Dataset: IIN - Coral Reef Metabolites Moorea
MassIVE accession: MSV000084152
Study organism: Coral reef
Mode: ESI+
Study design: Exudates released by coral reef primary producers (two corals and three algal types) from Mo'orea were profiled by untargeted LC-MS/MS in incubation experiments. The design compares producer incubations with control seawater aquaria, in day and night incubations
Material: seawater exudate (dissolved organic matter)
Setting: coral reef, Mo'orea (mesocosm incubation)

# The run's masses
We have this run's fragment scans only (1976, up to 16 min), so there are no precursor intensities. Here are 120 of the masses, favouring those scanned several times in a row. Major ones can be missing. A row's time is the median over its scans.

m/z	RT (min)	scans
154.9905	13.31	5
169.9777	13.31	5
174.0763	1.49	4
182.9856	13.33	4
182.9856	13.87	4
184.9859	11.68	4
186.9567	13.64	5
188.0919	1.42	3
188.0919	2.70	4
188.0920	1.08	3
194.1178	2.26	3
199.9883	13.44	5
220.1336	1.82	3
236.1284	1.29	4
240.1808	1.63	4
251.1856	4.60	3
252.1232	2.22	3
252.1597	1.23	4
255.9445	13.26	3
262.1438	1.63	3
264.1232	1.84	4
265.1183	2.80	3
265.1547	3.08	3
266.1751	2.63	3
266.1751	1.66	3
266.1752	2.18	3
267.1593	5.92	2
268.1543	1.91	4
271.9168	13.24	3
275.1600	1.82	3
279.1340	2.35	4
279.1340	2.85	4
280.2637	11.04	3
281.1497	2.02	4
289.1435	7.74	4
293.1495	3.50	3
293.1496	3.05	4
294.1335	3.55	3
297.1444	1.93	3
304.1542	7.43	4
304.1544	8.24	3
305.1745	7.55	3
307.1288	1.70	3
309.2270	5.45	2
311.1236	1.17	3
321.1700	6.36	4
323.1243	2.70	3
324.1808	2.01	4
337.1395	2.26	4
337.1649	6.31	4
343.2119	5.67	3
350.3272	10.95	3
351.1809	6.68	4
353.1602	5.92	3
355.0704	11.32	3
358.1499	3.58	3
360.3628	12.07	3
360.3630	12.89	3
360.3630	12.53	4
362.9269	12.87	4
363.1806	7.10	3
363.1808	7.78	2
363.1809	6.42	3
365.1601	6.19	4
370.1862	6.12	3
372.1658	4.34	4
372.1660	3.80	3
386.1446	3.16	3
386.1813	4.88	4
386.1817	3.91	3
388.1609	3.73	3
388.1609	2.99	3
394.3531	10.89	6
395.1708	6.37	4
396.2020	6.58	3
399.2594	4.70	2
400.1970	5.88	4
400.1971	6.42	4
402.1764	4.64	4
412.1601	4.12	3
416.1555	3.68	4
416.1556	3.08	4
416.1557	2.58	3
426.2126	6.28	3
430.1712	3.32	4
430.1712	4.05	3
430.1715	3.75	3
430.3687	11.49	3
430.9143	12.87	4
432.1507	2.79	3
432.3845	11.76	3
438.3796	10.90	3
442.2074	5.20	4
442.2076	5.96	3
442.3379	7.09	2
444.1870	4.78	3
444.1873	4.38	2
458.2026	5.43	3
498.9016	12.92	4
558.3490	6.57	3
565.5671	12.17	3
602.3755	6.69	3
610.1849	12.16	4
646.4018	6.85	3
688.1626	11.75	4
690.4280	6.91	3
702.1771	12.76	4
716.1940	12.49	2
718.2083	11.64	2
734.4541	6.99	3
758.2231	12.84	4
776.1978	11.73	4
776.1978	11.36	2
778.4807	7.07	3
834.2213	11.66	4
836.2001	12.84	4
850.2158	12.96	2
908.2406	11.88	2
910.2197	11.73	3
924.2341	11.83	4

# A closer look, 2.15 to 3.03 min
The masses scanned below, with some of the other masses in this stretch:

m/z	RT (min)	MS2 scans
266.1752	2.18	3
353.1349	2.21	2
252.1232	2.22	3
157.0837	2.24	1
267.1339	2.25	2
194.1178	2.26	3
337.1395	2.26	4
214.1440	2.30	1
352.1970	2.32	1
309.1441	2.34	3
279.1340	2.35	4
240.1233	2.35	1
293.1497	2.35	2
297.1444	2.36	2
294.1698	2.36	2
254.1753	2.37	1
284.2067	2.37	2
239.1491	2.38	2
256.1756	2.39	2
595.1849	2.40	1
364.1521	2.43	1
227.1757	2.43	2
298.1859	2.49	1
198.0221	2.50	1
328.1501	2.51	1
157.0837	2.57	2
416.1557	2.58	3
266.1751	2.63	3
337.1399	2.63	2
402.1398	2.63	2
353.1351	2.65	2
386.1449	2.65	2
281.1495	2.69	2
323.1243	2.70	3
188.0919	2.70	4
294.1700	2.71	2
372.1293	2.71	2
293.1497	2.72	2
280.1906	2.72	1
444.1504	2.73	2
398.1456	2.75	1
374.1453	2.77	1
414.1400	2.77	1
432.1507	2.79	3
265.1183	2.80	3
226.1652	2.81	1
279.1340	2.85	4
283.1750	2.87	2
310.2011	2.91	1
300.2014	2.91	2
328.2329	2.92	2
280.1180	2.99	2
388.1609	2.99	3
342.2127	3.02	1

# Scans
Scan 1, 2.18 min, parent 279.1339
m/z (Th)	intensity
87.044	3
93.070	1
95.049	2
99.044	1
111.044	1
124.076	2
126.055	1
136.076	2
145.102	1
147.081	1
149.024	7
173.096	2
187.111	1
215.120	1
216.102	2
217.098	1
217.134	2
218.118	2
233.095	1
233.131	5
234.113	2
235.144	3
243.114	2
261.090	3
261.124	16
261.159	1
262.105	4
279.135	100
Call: Ion formula C14H19N2O4+; adduct and structure open.

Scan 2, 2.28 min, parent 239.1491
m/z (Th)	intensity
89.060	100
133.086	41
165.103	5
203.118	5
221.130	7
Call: Ion formula C10H23O6+; adduct and structure open. Likely class: Organooxygen compounds. Possibly formed in the source.

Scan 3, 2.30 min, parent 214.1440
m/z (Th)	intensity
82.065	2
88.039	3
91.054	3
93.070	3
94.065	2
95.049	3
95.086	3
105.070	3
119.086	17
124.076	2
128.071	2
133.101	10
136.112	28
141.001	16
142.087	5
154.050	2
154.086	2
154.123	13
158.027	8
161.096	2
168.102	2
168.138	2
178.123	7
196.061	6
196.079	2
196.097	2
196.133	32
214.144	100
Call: C11H20NO3+; most likely C11H19NO3 as [M+H]+. No structure assigned.

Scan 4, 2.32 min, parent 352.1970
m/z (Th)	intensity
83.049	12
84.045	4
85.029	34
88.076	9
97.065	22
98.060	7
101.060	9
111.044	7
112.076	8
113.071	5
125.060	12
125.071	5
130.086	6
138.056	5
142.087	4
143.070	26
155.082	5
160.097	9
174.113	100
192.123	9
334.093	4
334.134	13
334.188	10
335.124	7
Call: Tentative composition C15H30NO8+.

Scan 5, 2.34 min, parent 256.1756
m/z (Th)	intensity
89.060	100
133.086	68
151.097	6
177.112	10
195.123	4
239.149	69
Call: C10H22O6, seen as [M+NH4]+; assigned to pentaethylene glycol, OCCOCCOCCOCCOCCO. Likely class: Organooxygen compounds.
Chance of each structure for C10H22O6 [M+NH4]+: 91% pentaethylene glycol, OCCOCCOCCOCCOCCO | 9% other

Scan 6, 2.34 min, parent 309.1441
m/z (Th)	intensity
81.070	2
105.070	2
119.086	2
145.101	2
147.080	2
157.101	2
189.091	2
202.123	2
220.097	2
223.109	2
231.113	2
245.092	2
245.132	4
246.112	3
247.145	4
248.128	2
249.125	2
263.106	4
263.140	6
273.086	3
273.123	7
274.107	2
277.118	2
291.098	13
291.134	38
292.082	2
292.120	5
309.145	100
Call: Ion formula C15H21N2O5+; adduct and structure open.

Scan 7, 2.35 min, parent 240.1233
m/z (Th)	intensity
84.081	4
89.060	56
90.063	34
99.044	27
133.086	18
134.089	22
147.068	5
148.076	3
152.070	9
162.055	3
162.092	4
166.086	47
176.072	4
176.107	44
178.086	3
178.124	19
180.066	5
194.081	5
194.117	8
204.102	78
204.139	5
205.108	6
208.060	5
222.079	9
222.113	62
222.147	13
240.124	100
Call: C12H18NO4+; most likely C12H17NO4 as [M+H]+. No structure assigned.

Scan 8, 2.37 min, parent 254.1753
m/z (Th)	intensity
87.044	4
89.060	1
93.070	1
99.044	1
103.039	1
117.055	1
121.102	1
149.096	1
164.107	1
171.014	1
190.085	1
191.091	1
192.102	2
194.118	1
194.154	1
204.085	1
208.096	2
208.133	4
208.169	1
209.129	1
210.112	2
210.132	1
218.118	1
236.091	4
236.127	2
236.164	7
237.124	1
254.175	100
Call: Ion formula C14H24NO3+; adduct and structure open.

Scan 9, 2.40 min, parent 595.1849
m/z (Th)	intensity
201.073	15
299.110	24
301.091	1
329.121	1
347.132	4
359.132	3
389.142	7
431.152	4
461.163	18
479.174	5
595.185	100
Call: C22H36NaO17+; most likely C22H36O17 as [M+Na]+. No structure assigned. Likely class: Organooxygen compounds.

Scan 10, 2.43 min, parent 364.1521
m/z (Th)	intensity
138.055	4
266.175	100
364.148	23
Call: Neutral losses: H3PO4 to 266.175. Ranked ion formulas (unconfirmed): C15H27NO7P+ 0.45. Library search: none.

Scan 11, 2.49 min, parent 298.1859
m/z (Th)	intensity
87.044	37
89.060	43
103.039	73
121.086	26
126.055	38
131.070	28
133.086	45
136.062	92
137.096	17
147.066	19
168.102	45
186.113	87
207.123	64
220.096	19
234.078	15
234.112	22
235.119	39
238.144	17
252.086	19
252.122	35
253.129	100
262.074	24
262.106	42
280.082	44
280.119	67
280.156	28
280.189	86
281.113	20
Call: Neutral losses: C2H7N to 253.129, C3H9NO2 to 207.123. By mass alone: 136.062 C5H6N5+, 133.086 C6H13O3+, 121.086 C5H13O3+, 89.060 C4H9O2+, 87.044 C4H7O2+. No confident formula. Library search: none.

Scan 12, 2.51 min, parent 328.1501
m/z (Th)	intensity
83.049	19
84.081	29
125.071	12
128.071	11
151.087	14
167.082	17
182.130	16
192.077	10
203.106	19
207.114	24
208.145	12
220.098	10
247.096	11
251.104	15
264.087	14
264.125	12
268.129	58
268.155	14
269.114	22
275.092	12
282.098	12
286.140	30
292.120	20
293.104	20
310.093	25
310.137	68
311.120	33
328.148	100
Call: Neutral losses: C2H2O to 286.140, C2H4O2 to 268.129, C8H13NO5 to 125.071. By mass alone: 167.082 C8H11N2O2+, 151.087 C8H11N2O+, 125.071 C6H9N2O+, 84.081 C5H10N+, 83.049 C5H7O+. No confident formula. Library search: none.

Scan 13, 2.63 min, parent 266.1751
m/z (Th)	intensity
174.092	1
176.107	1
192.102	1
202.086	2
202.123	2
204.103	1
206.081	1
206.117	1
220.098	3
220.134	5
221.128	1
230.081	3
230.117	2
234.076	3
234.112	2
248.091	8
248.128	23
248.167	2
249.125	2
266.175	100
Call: Neutral losses: C2H6O to 220.134. Tentative composition C15H24NO3+.

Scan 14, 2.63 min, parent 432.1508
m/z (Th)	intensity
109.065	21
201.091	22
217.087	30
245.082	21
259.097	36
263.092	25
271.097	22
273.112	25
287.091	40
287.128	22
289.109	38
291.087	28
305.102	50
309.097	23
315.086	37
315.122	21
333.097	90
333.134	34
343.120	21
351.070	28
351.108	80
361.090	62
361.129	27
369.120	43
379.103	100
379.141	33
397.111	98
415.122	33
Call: C18H26NO11+; most likely C18H22O11 as [M+NH4]+. No structure assigned.

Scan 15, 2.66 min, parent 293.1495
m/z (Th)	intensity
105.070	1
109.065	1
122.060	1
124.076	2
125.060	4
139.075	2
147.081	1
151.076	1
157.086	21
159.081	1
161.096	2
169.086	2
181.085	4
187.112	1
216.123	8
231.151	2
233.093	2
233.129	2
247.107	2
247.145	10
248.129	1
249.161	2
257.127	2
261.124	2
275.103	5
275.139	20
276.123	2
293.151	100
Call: Neutral losses: H2O to 275.139, CH4O to 261.124, CH2O2 to 247.145, C2H6O to 247.107. Ion formula C15H21N2O4+; adduct and structure open. A better scan would help confirm this.

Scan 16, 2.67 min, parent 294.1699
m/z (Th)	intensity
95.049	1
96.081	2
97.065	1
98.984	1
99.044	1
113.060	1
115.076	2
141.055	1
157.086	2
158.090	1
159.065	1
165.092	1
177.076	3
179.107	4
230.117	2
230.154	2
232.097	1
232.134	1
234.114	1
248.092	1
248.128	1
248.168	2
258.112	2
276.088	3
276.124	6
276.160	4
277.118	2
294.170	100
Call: Neutral losses: H2O to 276.160, C2H6O to 248.128, CH2O2 + H2O to 230.154. Tentative composition C16H24NO4+.

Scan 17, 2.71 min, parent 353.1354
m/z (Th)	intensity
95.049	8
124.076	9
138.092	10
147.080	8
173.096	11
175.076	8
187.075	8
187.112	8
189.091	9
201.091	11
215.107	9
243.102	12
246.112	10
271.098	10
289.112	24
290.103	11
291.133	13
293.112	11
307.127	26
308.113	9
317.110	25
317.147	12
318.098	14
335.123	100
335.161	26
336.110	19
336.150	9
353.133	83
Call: Neutral losses: NH3 to 336.110, H2O + NH3 to 318.098. Tentative composition C16H21N2O7+.

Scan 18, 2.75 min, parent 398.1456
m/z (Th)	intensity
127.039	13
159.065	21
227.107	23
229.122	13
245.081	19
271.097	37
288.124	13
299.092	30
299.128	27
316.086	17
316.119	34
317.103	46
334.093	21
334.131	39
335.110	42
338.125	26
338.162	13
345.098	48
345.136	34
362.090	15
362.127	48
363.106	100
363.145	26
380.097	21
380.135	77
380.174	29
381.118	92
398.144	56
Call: Neutral losses: NH3 to 381.118, H2O to 380.135, C2H4O2 to 338.125. By mass alone: 127.039 C6H7O3+. Ranked ion formulas (unconfirmed): C18H24NO9+ 0.90. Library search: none.

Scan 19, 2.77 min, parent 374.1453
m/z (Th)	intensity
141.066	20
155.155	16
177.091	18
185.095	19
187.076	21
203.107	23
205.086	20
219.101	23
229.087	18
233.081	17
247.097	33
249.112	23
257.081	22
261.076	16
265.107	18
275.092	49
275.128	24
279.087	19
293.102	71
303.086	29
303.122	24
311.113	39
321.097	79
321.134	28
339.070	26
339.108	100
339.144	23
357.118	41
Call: Neutral losses: NH3 to 357.118, H2O + NH3 to 339.108. Ranked ion formulas (unconfirmed): C16H24NO9+ 0.82. The first would be C16H20O9 as [M+NH4]+. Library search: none.

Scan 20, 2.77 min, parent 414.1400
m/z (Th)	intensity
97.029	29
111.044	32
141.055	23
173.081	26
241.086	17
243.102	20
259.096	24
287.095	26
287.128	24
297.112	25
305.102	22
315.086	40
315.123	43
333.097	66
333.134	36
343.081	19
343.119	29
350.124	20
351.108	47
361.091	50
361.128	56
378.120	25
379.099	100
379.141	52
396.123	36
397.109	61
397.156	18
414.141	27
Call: Neutral losses: CH2O2 + H2O to 350.124. Ion formula C18H24NO10+; adduct and structure open.

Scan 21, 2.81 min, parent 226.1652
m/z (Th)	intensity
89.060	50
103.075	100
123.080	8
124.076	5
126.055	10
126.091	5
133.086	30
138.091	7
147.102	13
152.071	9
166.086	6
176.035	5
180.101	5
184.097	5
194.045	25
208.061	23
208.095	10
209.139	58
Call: Neutral losses: NH3 to 209.139. [M+NH4]+ of C9H20O5; best candidate, uncertain: COCCOCCOCCOCCO. Likely class: Organooxygen compounds.
Chance of each structure for C9H20O5 [M+NH4]+: 69% COCCOCCOCCOCCO | 31% other

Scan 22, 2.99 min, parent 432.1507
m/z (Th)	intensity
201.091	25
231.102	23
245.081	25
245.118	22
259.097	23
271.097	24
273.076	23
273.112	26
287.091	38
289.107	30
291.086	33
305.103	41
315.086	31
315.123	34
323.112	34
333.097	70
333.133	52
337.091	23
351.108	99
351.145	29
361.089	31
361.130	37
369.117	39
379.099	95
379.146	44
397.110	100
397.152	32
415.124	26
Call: Neutral losses: NH3 to 415.124. Ion formula C18H26NO11+; adduct and structure open.

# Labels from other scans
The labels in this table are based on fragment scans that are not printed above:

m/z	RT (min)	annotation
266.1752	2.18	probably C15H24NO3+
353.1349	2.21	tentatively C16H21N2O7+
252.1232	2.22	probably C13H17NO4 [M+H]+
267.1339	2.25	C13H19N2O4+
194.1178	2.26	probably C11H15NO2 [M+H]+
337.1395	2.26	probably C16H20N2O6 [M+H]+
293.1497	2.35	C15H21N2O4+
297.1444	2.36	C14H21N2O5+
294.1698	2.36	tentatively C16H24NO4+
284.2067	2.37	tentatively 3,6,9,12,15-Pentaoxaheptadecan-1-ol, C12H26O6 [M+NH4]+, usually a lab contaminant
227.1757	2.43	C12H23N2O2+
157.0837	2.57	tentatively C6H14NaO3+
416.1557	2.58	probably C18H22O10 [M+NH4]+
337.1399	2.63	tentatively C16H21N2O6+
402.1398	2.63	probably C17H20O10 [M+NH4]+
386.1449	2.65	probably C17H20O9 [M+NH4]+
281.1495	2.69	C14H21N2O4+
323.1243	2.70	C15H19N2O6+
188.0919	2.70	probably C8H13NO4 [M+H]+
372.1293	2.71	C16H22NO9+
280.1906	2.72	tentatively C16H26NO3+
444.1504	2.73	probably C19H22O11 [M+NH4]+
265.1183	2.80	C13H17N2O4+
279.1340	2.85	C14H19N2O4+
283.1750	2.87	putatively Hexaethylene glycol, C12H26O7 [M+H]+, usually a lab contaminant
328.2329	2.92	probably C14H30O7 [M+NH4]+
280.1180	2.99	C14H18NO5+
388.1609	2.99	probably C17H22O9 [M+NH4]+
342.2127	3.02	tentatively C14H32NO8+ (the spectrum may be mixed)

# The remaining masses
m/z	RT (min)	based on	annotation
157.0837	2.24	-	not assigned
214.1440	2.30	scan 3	probably C11H19NO3 [M+H]+
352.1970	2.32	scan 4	tentatively C15H30NO8+
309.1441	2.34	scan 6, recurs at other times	C15H21N2O5+ (perhaps background, or a peak's tail)
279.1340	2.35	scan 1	C14H19N2O4+
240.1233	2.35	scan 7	probably C12H17NO4 [M+H]+
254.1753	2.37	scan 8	C14H24NO3+
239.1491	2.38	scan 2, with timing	probably [M+H]+ of the molecule that gives 256.1756 (pentaethylene glycol), usually a lab contaminant
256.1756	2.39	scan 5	pentaethylene glycol, C10H22O6 [M+NH4]+, usually a lab contaminant
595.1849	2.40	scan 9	probably C22H36O17 [M+Na]+
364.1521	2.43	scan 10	not assigned
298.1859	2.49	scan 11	not assigned
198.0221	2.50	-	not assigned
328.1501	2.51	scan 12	not assigned
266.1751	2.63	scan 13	tentatively C15H24NO3+
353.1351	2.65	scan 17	tentatively C16H21N2O7+
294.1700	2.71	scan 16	tentatively C16H24NO4+
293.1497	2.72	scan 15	probably C15H21N2O4+
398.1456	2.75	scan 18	not assigned
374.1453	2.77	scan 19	not assigned
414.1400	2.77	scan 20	C18H24NO10+
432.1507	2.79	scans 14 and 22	probably C18H22O11 [M+NH4]+
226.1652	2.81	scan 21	tentatively COCCOCCOCCOCCO, C9H20O5 [M+NH4]+, usually a lab contaminant
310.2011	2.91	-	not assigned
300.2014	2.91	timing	probably [M+NH4]+ of the molecule that gives 283.1750 (putatively Hexaethylene glycol), usually a lab contaminant

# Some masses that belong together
- At 2.39 min, 2 masses probably come from one molecule, pentaethylene glycol (C10H22O6), usually a lab contaminant: 256.1756 [M+NH4]+ and 239.1491 [M+H]+.
- At 2.87 min, 2 masses probably come from one molecule, putatively Hexaethylene glycol (C12H26O7), usually a lab contaminant: 283.1750 [M+H]+ and 300.2014 [M+NH4]+.